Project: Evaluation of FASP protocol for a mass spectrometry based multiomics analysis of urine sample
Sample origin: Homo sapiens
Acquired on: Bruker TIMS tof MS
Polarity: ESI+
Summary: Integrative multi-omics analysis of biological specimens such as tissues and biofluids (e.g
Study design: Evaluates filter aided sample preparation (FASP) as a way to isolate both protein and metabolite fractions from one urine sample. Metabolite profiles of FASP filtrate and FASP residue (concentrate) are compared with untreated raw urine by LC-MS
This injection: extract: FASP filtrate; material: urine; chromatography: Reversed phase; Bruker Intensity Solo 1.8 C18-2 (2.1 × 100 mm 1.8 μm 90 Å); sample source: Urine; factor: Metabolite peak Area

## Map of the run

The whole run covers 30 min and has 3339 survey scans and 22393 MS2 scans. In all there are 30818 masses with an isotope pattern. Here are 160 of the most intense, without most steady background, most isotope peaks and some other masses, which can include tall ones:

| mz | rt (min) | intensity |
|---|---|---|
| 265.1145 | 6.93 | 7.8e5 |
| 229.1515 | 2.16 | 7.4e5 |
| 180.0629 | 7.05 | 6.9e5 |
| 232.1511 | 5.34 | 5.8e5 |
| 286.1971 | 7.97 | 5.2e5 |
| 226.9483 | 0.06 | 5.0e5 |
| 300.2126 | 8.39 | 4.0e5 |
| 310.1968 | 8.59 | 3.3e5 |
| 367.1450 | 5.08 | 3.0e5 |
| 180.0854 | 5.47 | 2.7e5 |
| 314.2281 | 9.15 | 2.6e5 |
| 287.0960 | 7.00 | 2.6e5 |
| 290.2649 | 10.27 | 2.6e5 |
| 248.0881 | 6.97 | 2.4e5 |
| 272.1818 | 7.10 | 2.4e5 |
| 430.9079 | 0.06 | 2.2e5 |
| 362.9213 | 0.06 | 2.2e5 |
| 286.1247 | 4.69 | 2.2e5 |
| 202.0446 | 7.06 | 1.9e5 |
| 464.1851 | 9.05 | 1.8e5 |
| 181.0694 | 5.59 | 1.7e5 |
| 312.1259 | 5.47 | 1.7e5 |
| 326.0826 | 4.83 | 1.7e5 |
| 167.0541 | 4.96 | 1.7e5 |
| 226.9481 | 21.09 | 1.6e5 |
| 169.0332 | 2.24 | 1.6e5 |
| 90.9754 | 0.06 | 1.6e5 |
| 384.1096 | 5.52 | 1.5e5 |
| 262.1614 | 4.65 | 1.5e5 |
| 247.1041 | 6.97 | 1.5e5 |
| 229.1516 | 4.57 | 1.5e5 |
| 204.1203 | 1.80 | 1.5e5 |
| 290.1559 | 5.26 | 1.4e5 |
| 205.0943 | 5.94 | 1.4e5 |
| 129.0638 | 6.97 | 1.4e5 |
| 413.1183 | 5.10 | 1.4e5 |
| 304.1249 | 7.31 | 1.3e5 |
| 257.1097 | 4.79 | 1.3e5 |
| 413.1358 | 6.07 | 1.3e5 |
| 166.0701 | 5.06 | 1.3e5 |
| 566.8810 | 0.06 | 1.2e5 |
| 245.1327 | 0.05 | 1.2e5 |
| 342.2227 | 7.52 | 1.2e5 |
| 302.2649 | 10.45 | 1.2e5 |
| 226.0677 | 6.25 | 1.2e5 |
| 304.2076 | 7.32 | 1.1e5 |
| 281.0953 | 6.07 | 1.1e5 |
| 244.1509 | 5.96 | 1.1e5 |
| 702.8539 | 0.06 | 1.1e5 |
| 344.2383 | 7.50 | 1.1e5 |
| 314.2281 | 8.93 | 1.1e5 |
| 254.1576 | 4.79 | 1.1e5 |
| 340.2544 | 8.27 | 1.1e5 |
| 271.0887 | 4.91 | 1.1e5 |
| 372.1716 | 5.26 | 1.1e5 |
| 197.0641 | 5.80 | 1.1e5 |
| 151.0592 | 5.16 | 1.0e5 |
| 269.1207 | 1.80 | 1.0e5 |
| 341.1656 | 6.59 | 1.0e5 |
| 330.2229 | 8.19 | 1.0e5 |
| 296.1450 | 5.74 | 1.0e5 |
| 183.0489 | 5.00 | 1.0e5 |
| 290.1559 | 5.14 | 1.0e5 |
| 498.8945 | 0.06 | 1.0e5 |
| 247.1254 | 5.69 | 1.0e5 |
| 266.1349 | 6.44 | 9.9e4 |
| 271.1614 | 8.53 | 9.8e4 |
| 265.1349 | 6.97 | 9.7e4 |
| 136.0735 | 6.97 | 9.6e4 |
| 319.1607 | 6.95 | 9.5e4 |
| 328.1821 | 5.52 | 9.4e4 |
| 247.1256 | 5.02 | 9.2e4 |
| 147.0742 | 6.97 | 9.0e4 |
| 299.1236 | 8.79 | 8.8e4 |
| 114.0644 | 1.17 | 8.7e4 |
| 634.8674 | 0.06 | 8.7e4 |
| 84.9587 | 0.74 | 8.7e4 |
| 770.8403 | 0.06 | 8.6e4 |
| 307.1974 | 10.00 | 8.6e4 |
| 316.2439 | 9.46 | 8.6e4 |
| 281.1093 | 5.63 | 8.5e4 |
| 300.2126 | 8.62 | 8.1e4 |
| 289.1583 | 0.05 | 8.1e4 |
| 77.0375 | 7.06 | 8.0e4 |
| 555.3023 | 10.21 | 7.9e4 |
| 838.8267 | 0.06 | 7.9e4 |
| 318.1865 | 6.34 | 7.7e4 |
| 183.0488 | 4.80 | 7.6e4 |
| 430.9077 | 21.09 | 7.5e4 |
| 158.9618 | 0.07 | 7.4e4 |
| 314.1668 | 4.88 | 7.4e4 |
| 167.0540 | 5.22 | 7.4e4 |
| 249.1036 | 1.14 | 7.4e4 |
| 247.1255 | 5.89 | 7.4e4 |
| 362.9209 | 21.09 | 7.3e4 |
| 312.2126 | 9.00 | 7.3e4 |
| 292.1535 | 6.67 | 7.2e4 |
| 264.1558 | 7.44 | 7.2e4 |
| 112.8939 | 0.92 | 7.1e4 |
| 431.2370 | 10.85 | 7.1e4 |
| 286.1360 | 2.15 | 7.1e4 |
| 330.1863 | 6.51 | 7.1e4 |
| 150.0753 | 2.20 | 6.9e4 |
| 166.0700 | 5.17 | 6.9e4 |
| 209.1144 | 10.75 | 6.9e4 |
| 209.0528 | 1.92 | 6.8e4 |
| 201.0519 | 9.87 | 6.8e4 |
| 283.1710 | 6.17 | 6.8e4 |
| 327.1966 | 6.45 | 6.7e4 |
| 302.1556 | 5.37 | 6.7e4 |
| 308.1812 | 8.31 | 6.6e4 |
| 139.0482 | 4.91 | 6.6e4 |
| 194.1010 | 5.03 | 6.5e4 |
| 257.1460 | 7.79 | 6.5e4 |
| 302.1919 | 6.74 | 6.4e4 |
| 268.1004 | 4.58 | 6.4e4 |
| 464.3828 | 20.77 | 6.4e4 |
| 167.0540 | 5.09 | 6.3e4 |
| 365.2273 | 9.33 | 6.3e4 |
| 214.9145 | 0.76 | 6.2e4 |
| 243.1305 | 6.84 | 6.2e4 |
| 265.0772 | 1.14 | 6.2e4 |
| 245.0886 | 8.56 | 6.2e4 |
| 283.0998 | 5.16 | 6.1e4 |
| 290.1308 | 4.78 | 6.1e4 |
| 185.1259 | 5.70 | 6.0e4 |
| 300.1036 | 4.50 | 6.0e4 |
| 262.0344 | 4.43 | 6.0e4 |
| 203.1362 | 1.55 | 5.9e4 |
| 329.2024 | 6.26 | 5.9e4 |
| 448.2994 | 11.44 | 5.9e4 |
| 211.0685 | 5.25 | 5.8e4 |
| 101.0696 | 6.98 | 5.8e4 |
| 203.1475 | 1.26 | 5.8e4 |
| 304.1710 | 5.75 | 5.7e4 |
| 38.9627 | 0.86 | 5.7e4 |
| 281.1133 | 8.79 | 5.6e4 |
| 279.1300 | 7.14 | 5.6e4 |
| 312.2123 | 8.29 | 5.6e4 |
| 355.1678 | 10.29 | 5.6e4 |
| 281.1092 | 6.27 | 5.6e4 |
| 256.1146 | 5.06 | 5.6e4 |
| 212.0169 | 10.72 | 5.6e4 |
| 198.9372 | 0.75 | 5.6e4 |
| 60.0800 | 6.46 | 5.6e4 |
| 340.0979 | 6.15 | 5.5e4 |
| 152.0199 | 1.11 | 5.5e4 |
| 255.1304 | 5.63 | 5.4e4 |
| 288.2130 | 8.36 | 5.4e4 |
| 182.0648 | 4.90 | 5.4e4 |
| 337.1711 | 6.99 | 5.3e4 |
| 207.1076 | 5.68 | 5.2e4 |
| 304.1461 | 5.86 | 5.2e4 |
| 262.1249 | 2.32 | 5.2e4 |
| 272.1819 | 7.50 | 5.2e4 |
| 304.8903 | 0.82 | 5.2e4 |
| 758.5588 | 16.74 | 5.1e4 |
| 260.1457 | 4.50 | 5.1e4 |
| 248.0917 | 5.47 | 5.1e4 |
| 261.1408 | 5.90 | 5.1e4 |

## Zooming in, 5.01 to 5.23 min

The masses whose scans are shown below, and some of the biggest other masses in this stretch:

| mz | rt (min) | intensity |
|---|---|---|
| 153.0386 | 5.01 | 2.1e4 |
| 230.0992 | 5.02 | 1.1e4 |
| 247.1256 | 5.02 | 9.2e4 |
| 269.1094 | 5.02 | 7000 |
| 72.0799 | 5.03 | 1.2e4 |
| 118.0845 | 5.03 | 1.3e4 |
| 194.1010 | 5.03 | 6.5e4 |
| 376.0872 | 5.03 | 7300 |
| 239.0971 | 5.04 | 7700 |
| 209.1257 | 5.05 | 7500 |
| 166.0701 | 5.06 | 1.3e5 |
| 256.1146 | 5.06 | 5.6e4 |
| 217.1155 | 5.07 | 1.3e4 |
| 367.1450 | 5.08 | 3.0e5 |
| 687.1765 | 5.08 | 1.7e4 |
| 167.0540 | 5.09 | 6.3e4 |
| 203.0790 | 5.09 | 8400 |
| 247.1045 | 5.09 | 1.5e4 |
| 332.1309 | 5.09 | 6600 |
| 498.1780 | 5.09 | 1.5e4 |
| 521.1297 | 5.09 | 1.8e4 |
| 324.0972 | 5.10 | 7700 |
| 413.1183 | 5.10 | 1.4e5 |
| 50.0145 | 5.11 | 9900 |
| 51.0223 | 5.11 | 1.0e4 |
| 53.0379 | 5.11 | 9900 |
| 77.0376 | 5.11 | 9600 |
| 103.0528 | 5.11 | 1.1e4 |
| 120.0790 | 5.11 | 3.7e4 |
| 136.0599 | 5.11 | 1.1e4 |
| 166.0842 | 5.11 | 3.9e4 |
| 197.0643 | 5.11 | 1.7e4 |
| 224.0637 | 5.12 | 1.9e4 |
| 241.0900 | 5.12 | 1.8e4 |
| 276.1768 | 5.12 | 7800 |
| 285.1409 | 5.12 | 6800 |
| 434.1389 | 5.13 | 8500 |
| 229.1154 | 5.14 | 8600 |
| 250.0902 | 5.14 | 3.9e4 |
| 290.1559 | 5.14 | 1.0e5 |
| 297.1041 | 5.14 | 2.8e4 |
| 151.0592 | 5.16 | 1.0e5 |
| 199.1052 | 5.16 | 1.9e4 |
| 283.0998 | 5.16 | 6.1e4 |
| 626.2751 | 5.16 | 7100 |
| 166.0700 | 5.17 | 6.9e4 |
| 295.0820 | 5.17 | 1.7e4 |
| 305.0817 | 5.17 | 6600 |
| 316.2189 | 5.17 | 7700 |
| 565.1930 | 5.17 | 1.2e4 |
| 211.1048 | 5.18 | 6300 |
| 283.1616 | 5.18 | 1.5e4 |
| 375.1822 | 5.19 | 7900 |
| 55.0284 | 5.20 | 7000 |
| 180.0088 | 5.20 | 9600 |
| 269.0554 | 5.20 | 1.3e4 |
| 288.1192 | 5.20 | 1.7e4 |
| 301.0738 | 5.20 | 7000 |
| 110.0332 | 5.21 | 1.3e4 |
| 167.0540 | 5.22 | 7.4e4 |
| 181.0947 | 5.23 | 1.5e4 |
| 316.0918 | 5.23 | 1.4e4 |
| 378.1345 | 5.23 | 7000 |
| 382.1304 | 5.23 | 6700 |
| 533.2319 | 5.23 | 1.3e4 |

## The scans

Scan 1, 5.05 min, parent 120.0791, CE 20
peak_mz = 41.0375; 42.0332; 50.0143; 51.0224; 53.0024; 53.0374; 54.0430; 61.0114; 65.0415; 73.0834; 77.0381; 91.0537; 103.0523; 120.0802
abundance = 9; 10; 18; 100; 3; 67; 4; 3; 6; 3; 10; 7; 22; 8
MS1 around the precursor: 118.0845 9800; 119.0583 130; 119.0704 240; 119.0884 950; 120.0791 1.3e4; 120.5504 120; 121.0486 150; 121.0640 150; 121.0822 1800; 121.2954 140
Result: Composition C8H10N+; not identified further.
Peaks: 41.0375 = C3H5+ (loss of C5H5N); 42.0332 = C2H4N+ (loss of C6H6); 51.0224 = C4H3+ (loss of C4H7N); 53.0374 = C4H5+ (loss of C4H5N); 77.0381 = C6H5+ (loss of C2H5N); 91.0537 = C7H7+ (loss of CH3N); 103.0523 = C8H7+ (loss of NH3); 120.0802 = C8H10N+ precursor

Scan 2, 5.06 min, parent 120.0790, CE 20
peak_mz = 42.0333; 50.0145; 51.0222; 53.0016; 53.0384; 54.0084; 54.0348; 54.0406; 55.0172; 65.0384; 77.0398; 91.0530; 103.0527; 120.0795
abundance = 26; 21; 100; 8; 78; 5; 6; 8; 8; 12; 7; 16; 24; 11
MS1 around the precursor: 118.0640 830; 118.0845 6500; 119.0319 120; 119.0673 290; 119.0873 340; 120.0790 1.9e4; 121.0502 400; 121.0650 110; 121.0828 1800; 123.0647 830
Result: Composition C8H10N+; not identified further.
Peaks: 42.0333 = C2H4N+ (loss of C6H6); 51.0222 = C4H3+ (loss of C4H7N); 53.0384 = C4H5+ (loss of C4H5N); 54.0348 = C3H4N+ (loss of C5H6); 65.0384 = C5H5+ (loss of C3H5N); 77.0398 = C6H5+ (loss of C2H5N); 91.0530 = C7H7+ (loss of CH3N); 103.0527 = C8H7+ (loss of NH3); 120.0795 = C8H10N+ precursor

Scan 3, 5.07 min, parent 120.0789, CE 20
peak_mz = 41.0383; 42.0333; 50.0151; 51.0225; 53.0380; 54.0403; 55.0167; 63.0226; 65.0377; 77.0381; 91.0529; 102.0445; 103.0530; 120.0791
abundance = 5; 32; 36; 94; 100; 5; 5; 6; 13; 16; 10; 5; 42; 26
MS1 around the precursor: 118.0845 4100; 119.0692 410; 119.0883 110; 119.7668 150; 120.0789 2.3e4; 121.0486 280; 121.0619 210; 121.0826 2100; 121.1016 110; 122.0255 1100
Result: Composition C8H10N+; not identified further.
Peaks: 41.0383 = C3H5+ (loss of C5H5N); 42.0333 = C2H4N+ (loss of C6H6); 51.0225 = C4H3+ (loss of C4H7N); 53.0380 = C4H5+ (loss of C4H5N); 63.0226 = C5H3+ (loss of C3H7N); 65.0377 = C5H5+ (loss of C3H5N); 77.0381 = C6H5+ (loss of C2H5N); 91.0529 = C7H7+ (loss of CH3N); 103.0530 = C8H7+ (loss of NH3); 120.0791 = C8H10N+ precursor

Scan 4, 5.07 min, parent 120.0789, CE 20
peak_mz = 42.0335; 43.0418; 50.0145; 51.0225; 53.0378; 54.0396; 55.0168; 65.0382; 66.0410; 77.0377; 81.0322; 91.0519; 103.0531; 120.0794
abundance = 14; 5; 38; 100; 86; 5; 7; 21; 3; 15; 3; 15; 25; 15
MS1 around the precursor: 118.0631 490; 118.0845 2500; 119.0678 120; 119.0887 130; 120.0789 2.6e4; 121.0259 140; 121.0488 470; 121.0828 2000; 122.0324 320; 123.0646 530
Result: Composition C8H10N+; not identified further.
Peaks: 42.0335 = C2H4N+ (loss of C6H6); 51.0225 = C4H3+ (loss of C4H7N); 53.0378 = C4H5+ (loss of C4H5N); 65.0382 = C5H5+ (loss of C3H5N); 77.0377 = C6H5+ (loss of C2H5N); 91.0519 = C7H7+ (loss of CH3N); 103.0531 = C8H7+ (loss of NH3); 120.0794 = C8H10N+ precursor

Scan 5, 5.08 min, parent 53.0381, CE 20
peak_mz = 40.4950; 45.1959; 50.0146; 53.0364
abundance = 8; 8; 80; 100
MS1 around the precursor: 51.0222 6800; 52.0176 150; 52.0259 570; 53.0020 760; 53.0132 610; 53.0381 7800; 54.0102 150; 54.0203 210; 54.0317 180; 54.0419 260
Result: Elutes with scan 1, whose fragments include this mass, so it may be a piece broken off in the ion source. From this scan alone: Composition C4H5+; not identified further. May be an in-source fragment.

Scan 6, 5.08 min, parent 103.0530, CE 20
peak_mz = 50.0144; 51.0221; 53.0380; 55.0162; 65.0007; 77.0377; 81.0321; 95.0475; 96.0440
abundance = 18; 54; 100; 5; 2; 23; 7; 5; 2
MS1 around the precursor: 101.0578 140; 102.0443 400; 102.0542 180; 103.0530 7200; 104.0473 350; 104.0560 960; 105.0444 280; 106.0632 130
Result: Comes out with scan 1, which has this ion among its fragments, so it may be a piece broken off in the ion source. Going by this scan only: Best ion formula, uncertain: C8H7+.
Peaks: 51.0221 = C4H3+ (loss of C4H4); 53.0380 = C4H5+ (loss of C4H2); 77.0377 = C6H5+ (loss of C2H2)

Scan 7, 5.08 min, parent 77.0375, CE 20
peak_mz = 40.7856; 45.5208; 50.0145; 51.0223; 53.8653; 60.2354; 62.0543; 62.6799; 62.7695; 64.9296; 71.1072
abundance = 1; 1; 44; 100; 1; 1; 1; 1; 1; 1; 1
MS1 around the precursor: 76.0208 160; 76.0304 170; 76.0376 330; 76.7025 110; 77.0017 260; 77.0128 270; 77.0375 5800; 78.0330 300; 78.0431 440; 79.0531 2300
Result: Comes out with scan 3, which has this ion among its fragments, so it may be a piece formed before the scan. From this scan alone: Best ion formula, uncertain: C6H5+.
Candidates for C6H4 [M+H]+, with the chance of each: 15% 1,2-didehydrobenzene, c1ccccc#1; 85% not listed
Peaks: 51.0223 = C4H3+ (loss of C2H2)

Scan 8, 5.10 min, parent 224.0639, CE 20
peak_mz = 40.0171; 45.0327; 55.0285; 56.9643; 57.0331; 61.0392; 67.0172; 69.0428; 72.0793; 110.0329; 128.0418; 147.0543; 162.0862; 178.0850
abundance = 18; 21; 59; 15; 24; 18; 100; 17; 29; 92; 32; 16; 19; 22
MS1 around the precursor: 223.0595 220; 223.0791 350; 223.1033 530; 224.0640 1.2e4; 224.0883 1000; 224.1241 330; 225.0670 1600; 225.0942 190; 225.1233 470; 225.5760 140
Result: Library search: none. Tentative formulas, best first: C9H10N3O4+ 0.11. Small ions: 72.0793 C4H10N+, 69.0428 C3H5N2+, 57.0331 C3H5O+, 55.0285 C2H3N2+, 45.0327 C2H5O+, 40.0171 C2H2N+.

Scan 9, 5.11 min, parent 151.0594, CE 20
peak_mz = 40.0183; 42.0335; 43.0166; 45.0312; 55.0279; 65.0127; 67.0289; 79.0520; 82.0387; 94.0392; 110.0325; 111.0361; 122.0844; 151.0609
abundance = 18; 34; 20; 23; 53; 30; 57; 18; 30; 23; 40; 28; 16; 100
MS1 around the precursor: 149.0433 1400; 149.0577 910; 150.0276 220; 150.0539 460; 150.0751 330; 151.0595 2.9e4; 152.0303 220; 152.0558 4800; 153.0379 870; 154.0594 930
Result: Composition C6H7N4O+; not identified further. A better scan would help confirm this.
Peaks: 40.0183 = C2H2N+ (loss of C4H5N3O); 42.0335 = C2H4N+ (loss of C4H3N3O); 43.0166 = C2H3O+ (loss of C4H4N4); 55.0279 = C2H3N2+ (loss of C4H4N2O); 65.0127 = C3HN2+ (loss of C3H6N2O); 67.0289 = C3H3N2+ (loss of C3H4N2O); 82.0387 = C3H4N3+ (loss of C3H3NO); 94.0392 = C4H4N3+ (loss of C2H3NO); 110.0325 = C4H4N3O+ (loss of C2H3N); 151.0609 = C6H7N4O+ precursor

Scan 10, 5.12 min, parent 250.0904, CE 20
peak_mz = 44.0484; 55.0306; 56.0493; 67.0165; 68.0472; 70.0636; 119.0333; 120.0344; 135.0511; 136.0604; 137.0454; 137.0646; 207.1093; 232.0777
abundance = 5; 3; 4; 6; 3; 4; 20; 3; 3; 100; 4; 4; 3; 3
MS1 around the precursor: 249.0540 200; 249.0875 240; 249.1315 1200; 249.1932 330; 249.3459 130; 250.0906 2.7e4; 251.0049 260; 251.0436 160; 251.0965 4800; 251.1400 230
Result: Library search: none. Tentative formulas, best first: C9H16NO7+ 0.89. Top candidate: [M+H]+ of C9H15NO7. If C9H16NO7+: fragments: 137.0454 C4H9O5+, 136.0604 C4H10NO4+, 119.0333 C4H7O4+, 70.0636 C4H8N+, 67.0165 C4H3O+, 44.0484 C2H6N+.

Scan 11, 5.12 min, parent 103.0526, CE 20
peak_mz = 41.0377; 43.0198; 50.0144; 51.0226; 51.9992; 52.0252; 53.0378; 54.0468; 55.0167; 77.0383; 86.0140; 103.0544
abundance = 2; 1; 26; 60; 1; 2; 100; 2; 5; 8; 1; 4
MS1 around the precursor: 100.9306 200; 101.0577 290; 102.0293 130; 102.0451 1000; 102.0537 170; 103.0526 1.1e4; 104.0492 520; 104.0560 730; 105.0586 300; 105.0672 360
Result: Elutes with scan 1, whose fragments include this mass, so it may be a piece formed before the scan. Without that clue: Best ion formula, uncertain: C8H7+.
Peaks: 51.0226 = C4H3+ (loss of C4H4); 53.0378 = C4H5+ (loss of C4H2); 77.0383 = C6H5+ (loss of C2H2); 103.0544 = C8H7+ precursor

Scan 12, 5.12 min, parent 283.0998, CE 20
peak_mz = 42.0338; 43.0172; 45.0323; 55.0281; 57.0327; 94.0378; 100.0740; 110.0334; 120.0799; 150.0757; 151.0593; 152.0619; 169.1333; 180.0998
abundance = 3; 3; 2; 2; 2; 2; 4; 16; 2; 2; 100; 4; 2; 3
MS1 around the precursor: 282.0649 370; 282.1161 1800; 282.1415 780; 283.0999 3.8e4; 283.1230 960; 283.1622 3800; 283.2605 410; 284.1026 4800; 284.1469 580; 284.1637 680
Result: Tentatively 1-Methylinosine, Cn1cnc2c(ncn2C2OC(CO)C(O)C2O)c1=O (C11H14N4O5, [M+H]+).
Candidates for C11H14N4O5 [M+H]+, with the chance of each: 51% 1-Methylinosine, Cn1cnc2c(ncn2C2OC(CO)C(O)C2O)c1=O; 10% 6-O-methylinosine, COc1ncnc2c1ncn2C1OC(CO)C(O)C1O; 39% not listed
Peaks: 110.0334 = C4H4N3O+ (loss of C7H11NO4)

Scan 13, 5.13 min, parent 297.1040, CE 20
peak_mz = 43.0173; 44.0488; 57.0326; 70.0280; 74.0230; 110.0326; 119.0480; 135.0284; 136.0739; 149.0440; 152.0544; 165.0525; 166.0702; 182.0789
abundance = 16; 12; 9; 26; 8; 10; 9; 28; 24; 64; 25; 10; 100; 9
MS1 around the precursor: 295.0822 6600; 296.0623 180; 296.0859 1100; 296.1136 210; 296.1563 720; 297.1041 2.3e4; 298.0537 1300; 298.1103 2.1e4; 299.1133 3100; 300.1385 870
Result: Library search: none. No confident formula. Small ions: 110.0326 C4H4N3O+, 74.0230 C2H4NO2+, 70.0280 C3H4NO+, 57.0326 C3H5O+, 44.0488 C2H6N+, 43.0173 C2H3O+.

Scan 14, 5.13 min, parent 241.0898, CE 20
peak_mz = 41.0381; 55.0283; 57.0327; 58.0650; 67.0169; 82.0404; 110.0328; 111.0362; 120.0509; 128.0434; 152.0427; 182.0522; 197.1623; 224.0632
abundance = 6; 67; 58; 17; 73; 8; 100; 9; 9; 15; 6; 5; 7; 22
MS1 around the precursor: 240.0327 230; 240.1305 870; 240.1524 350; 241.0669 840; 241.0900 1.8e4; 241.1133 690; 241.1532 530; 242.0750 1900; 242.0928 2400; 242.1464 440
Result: Composition C9H13N4O4+; not identified further. A better scan would help confirm this.
Peaks: 41.0381 = C3H5+; 55.0283 = C2H3N2+ (loss of C7H10N2O4); 57.0327 = C3H5O+ (loss of C6H8N4O3); 58.0650 = C3H8N+ (loss of C6H5N3O4); 67.0169 = C4H3O+ (loss of C5H10N4O3); 82.0404 = C3H4N3+ (loss of C6H9NO4); 110.0328 = C4H4N3O+ (loss of C5H9NO3); 128.0434 = C4H6N3O2+ (loss of C5H7NO2); 224.0632 = C9H10N3O4+ (loss of NH3)

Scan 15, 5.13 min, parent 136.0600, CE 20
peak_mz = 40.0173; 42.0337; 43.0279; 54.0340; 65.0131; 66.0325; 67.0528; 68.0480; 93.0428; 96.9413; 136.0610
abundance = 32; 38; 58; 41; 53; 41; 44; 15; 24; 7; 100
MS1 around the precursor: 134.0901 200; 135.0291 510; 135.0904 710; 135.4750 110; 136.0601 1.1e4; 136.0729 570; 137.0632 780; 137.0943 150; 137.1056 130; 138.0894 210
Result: Best ion formula, uncertain: C5H6N5+. A better scan would help confirm this.
Peaks: 40.0173 = C2H2N+ (loss of C3H4N4); 42.0337 = C2H4N+ (loss of C3H2N4); 54.0340 = C3H4N+ (loss of C2H2N4); 65.0131 = C3HN2+ (loss of C2H5N3); 136.0610 = C5H6N5+ precursor

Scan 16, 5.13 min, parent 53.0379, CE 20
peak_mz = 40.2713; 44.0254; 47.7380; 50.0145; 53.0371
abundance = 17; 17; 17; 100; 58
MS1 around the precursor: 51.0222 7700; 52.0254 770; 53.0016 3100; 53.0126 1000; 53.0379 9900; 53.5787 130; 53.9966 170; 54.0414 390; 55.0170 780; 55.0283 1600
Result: Comes out with scan 1, whose fragments include this mass, so it may be a piece formed before the scan. From this scan alone: Composition C4H5+; not identified further. May be an in-source fragment.

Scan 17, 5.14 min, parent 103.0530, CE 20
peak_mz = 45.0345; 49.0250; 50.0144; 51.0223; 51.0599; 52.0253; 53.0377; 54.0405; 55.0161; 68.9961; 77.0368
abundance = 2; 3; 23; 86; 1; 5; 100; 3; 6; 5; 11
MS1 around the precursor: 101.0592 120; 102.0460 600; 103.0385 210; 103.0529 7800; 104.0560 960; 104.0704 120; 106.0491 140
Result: Comes out with scan 1, which has this ion among its fragments, so it may be a piece formed before the scan. Going by this scan only: Best ion formula, uncertain: C8H7+.
Peaks: 51.0223 = C4H3+ (loss of C4H4); 53.0377 = C4H5+ (loss of C4H2); 77.0368 = C6H5+ (loss of C2H2)

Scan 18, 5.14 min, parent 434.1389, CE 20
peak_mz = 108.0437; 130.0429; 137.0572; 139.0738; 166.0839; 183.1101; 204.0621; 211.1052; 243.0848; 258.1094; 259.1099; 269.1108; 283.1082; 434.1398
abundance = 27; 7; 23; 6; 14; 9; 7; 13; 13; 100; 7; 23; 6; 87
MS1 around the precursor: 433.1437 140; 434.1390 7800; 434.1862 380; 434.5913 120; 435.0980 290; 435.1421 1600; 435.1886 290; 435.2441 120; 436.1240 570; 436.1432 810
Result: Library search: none. Tentative formulas, best first: C17H28N3O6S2+ 0.09. Precursor loses C6H8O6 to 258.1094.

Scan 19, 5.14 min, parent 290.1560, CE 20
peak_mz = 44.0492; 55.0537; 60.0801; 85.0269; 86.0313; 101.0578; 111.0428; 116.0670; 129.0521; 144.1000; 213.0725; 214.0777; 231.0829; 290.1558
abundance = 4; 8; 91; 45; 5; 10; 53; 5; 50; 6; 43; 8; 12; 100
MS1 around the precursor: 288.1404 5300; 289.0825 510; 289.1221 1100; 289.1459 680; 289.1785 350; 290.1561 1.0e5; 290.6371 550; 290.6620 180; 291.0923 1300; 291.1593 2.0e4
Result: A weak lead: CAR 6:1;O2, C13H23NO6, [M+H]+.
Peaks: 44.0492 = C2H6N+; 55.0537 = C4H7+; 60.0801 = C3H10N+; 85.0269 = C4H5O2+; 101.0578 = C5H9O2+ (loss of C8H15NO4); 111.0428 = C6H7O2+ (loss of C7H17NO4); 129.0521 = C6H9O3+ (loss of C7H15NO3); 144.1000 = C7H14NO2+ (loss of C6H10O4); 213.0725 = C10H13O5+; 231.0829 = C10H15O6+ (loss of C3H9N); 290.1558 = C13H24NO6+ precursor

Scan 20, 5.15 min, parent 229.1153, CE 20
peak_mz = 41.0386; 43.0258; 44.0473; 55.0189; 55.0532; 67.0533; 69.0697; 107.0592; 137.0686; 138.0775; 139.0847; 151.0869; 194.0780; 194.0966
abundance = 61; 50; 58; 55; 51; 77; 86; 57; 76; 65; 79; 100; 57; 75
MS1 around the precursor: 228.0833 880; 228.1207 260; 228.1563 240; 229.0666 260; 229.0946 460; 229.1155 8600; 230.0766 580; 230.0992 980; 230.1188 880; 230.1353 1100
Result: Best ion formula, uncertain: C10H17N2O4+. This spectrum alone may not be enough to confirm it.
Candidates for C10H16N2O4 [M+H]+, with the chance of each: 11% 1-(5,6-dimethylpyrazin-2-yl)butane-1,2,3,4-tetrol, Cc1ncc(C(O)C(O)C(O)CO)nc1C; 89% not listed
Peaks: 41.0386 = C3H5+ (loss of C7H12N2O4); 44.0473 = C2H6N+ (loss of C8H11NO4); 55.0189 = C3H3O+ (loss of C7H14N2O3); 55.0532 = C4H7+ (loss of C6H10N2O4); 67.0533 = C5H7+ (loss of C5H10N2O4); 69.0697 = C5H9+ (loss of C5H8N2O4); 107.0592 = C6H7N2+ (loss of C4H10O4); 137.0686 = C7H9N2O+ (loss of C3H8O3); 139.0847 = C7H11N2O+ (loss of C3H6O3); 151.0869 = C8H11N2O+ (loss of C2H6O3); 194.0780 = C10H12NO3+ (loss of H2O + NH3)

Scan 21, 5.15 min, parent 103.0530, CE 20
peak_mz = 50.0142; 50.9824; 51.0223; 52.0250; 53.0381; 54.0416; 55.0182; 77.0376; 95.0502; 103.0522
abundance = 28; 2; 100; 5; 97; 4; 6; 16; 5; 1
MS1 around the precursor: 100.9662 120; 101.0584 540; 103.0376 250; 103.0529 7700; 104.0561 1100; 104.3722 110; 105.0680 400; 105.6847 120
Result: Comes out with scan 1, which has this ion among its fragments, so it may be a piece broken off in the ion source. From this scan alone: Best ion formula, uncertain: C8H7+.
Peaks: 51.0223 = C4H3+ (loss of C4H4); 53.0381 = C4H5+ (loss of C4H2); 77.0376 = C6H5+ (loss of C2H2); 103.0522 = C8H7+ precursor

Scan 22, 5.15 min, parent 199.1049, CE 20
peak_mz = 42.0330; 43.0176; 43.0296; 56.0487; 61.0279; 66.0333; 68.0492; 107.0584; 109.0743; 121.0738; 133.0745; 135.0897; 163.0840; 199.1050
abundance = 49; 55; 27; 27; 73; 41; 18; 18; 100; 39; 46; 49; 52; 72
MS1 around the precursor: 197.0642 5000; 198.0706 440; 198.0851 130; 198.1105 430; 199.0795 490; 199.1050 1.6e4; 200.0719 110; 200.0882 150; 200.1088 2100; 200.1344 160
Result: C9H15N2O3+; most likely C9H14N2O3 as [M+H]+. No structure assigned.
Candidates for C9H14N2O3 [M+H]+, with the chance of each: 28% 2-Methyl-3-(2',3',4'-trihydroxybutyl)pyrazine, Cc1nccnc1CC(O)C(O)CO; 14% 4-(6-methylpyrazin-2-yl)butane-1,2,3-triol, Cc1cncc(CC(O)C(O)CO)n1; 58% not listed
Peaks: 42.0330 = C2H4N+ (loss of C7H11NO3); 43.0176 = C2H3O+ (loss of C7H12N2O2); 56.0487 = C3H6N+ (loss of C6H9NO3); 61.0279 = C2H5O2+ (loss of C7H10N2O); 66.0333 = C4H4N+ (loss of C5H11NO3); 68.0492 = C4H6N+ (loss of C5H9NO3); 107.0584 = C6H7N2+ (loss of C3H8O3); 109.0743 = C6H9N2+ (loss of C3H6O3); 121.0738 = C7H9N2+ (loss of C2H6O3); 133.0745 = C8H9N2+; 135.0897 = C8H11N2+ (loss of CH2O2 + H2O); 163.0840 = C9H11N2O+ (loss of 2 H2O); 199.1050 = C9H15N2O3+ precursor

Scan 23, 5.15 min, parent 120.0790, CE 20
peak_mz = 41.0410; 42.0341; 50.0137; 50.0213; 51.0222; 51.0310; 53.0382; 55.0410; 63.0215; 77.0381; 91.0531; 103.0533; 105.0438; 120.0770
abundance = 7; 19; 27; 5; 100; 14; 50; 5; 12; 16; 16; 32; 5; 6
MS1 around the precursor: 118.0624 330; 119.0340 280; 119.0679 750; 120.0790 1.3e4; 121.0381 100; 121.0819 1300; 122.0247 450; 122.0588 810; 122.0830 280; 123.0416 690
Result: Composition C8H10N+; not identified further.
Peaks: 42.0341 = C2H4N+ (loss of C6H6); 51.0222 = C4H3+ (loss of C4H7N); 53.0382 = C4H5+ (loss of C4H5N); 63.0215 = C5H3+ (loss of C3H7N); 77.0381 = C6H5+ (loss of C2H5N); 91.0531 = C7H7+ (loss of CH3N); 103.0533 = C8H7+ (loss of NH3)

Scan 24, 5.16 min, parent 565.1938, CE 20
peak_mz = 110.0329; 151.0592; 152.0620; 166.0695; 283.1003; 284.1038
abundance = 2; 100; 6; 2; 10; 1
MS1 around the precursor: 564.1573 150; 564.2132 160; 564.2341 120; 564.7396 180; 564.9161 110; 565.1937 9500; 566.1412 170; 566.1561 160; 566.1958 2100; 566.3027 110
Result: Appears at about the same time as scan 12, and the two masses fit one molecule, C11H14N4O5, as [M+H]+ there and [2M+H]+ here. So this ion is probably C22H29N8O10+.

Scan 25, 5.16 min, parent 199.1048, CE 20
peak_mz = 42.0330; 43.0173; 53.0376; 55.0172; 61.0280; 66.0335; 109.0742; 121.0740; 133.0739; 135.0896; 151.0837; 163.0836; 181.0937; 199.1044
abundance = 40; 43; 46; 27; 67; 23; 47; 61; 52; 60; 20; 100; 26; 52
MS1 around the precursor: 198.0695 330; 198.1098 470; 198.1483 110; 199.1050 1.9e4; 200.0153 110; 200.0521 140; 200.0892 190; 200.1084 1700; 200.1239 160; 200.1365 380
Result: C9H15N2O3+; most likely C9H14N2O3 as [M+H]+. No structure assigned.
Candidates for C9H14N2O3 [M+H]+, with the chance of each: 39% 2-Methyl-3-(2',3',4'-trihydroxybutyl)pyrazine, Cc1nccnc1CC(O)C(O)CO; 14% 4-(6-methylpyrazin-2-yl)butane-1,2,3-triol, Cc1cncc(CC(O)C(O)CO)n1; 47% not listed
Peaks: 42.0330 = C2H4N+ (loss of C7H11NO3); 43.0173 = C2H3O+ (loss of C7H12N2O2); 53.0376 = C4H5+ (loss of C5H10N2O3); 55.0172 = C3H3O+ (loss of C6H12N2O2); 61.0280 = C2H5O2+ (loss of C7H10N2O); 66.0335 = C4H4N+ (loss of C5H11NO3); 109.0742 = C6H9N2+ (loss of C3H6O3); 121.0740 = C7H9N2+ (loss of C2H6O3); 133.0739 = C8H9N2+; 135.0896 = C8H11N2+ (loss of CH2O2 + H2O); 199.1044 = C9H15N2O3+ precursor

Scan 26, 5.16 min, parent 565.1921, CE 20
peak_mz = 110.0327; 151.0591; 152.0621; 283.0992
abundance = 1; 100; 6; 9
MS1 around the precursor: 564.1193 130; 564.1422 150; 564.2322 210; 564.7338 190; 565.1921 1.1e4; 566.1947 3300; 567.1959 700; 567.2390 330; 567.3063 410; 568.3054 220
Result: Comes out with scan 12, and the two masses fit one molecule, C11H14N4O5, as [M+H]+ there and [2M+H]+ here. The ion is then C22H29N8O10+.

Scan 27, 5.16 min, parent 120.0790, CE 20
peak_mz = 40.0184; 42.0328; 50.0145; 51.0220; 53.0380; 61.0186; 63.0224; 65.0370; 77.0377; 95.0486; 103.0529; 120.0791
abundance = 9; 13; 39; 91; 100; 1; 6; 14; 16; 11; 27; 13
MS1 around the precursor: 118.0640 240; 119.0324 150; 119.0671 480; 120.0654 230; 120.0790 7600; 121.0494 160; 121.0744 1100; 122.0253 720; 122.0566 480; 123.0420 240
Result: Composition C8H10N+; not identified further.
Peaks: 40.0184 = C2H2N+ (loss of C6H8); 42.0328 = C2H4N+ (loss of C6H6); 51.0220 = C4H3+ (loss of C4H7N); 53.0380 = C4H5+ (loss of C4H5N); 63.0224 = C5H3+ (loss of C3H7N); 65.0370 = C5H5+ (loss of C3H5N); 77.0377 = C6H5+ (loss of C2H5N); 103.0529 = C8H7+ (loss of NH3); 120.0791 = C8H10N+ precursor

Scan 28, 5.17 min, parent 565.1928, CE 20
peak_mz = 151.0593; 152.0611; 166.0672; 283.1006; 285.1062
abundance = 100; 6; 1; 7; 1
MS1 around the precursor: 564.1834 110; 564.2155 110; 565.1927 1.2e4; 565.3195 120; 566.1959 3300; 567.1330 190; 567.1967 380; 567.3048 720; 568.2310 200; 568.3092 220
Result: Appears at about the same time as scan 12, and together they fit one molecule, C11H14N4O5, as [M+H]+ there and [2M+H]+ here. The ion is then C22H29N8O10+.

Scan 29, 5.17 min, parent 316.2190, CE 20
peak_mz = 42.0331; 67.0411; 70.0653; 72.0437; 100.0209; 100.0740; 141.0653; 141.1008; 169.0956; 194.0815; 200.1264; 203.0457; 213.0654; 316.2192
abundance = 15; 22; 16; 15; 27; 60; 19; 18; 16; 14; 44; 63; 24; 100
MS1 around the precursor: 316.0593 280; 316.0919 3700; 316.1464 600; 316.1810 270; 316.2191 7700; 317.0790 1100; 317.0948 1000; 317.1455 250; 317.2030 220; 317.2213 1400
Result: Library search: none. No confident formula. Small ions: 72.0437 C3H6NO+, 70.0653 C4H8N+, 42.0331 C2H4N+. Often a marker: 70.0653 (proline immonium); isomers are possible.

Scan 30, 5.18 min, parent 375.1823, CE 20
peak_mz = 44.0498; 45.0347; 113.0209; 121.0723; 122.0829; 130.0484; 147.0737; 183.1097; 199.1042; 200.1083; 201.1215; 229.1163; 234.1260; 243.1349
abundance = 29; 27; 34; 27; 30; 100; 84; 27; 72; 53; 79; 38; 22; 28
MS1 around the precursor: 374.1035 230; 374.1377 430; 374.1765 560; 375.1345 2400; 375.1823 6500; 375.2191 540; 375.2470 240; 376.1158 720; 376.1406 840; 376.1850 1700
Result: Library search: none. No confident formula. Small ions: 45.0347 C2H5O+, 44.0498 C2H6N+.

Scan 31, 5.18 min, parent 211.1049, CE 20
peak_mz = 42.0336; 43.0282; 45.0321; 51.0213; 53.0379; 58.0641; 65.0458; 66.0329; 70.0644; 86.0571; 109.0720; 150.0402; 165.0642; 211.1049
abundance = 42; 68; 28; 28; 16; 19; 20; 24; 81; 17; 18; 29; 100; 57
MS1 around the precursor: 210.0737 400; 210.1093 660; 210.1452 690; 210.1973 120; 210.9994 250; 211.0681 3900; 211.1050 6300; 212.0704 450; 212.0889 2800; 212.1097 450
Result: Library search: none. Tentative formulas, best first: C10H15N2O3+ 0.17. Precursor loses C2H6O to 165.0642. Small ions: 70.0644 C4H8N+, 58.0641 C3H8N+, 45.0321 C2H5O+, 42.0336 C2H4N+. Often a marker: 70.0644 (proline immonium); isomers are possible.

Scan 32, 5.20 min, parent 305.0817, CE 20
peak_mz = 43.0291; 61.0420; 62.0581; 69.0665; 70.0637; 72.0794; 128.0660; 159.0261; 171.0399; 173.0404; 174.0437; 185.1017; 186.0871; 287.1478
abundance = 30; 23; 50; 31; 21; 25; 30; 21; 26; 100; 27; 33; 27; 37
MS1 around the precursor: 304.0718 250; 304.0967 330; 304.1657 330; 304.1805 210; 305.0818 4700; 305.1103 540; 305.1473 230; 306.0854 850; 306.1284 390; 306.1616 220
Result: Elutes with scan 12, and together they fit one molecule, C11H14N4O5, as [M+H]+ there and [M+Na]+ here. So this ion is probably C11H14N4NaO5+.
Peaks: 70.0637 = C4H8N+; 72.0794 = C4H10N+; 173.0404 = C5H10NaO5+ (loss of C6H4N4)

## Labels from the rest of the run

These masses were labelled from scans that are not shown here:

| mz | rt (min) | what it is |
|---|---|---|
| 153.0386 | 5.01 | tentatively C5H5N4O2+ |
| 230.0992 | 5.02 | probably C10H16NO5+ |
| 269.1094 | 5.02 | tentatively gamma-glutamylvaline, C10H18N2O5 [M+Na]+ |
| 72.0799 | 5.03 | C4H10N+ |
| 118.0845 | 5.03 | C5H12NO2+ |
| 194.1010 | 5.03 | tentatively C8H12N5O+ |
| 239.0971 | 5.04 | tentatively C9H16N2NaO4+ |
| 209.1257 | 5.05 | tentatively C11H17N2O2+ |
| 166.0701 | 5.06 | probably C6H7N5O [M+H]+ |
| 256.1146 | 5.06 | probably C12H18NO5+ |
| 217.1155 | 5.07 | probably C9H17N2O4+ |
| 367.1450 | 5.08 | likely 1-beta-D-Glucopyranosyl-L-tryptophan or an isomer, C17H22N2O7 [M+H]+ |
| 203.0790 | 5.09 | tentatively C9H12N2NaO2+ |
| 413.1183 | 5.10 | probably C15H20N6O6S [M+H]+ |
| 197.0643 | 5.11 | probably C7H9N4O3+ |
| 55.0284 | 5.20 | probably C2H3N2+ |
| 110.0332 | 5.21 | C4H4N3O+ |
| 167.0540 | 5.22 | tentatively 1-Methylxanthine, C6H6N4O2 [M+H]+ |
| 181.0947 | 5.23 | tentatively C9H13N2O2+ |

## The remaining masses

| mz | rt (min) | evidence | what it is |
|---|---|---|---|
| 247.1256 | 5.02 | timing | probably [M+H]+ of the molecule that gives 269.1094 (tentatively gamma-glutamylvaline) |
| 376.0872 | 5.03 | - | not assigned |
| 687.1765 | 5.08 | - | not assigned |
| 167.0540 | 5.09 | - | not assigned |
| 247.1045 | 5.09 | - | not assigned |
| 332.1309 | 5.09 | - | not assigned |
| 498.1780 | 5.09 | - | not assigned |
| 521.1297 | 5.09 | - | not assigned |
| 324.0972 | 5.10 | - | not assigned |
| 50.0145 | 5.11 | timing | probably an in-source fragment of the molecule that gives 120.0790 (C8H10N+) |
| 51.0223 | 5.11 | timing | probably an in-source fragment of the molecule that gives 120.0790 (C8H10N+) |
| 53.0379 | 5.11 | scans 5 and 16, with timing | C4H5+, probably an in-source fragment of the molecule that gives 120.0790 (C8H10N+) |
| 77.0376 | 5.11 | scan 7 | tentatively C6H5+ |
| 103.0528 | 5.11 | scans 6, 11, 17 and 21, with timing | C8H7+, probably an in-source fragment of the molecule that gives 120.0790 (C8H10N+) |
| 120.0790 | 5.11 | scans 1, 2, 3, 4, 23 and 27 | C8H10N+ |
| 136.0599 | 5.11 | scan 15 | tentatively C5H6N5+ |
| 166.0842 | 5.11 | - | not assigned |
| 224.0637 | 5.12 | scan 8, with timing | probably an in-source fragment of the molecule that gives 241.0900 (C9H13N4O4+) |
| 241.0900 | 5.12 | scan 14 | probably C9H13N4O4+ |
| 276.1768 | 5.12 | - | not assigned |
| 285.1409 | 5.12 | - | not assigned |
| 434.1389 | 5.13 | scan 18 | not assigned |
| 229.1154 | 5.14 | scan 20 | tentatively C10H17N2O4+ |
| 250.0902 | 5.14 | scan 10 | not assigned |
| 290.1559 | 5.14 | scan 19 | tentatively CAR 6:1;O2, C13H23NO6 [M+H]+ |
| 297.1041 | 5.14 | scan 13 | not assigned |
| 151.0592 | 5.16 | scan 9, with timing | C6H7N4O+, probably an in-source fragment of the molecule that gives 283.0998 (tentatively 1-Methylinosine) |
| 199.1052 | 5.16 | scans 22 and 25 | probably C9H14N2O3 [M+H]+ |
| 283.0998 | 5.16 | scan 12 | tentatively 1-Methylinosine, C11H14N4O5 [M+H]+ |
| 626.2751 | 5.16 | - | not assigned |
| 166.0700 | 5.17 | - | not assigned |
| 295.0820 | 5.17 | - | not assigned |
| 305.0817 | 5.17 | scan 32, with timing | probably [M+Na]+ of the molecule that gives 283.0998 (tentatively 1-Methylinosine) |
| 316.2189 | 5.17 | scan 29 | not assigned |
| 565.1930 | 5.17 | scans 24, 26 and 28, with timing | probably [2M+H]+ of the molecule that gives 283.0998 (tentatively 1-Methylinosine) |
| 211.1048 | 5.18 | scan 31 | not assigned |
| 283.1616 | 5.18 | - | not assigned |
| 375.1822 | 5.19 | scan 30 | not assigned |
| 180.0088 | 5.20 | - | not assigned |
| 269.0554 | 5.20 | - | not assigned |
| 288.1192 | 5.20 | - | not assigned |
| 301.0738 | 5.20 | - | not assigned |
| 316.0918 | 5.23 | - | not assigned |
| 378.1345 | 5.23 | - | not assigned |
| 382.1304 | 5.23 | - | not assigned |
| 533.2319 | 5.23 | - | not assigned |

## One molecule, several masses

- At 5.02 min, 2 masses probably come from one molecule, tentatively gamma-glutamylvaline (C10H18N2O5): 269.1094 [M+Na]+ and 247.1256 [M+H]+.
- At 5.16 min, 4 masses probably come from one molecule, tentatively 1-Methylinosine (C11H14N4O5): 283.0998 [M+H]+, 305.0817 [M+Na]+, 565.1930 [2M+H]+ and 151.0592 fragment.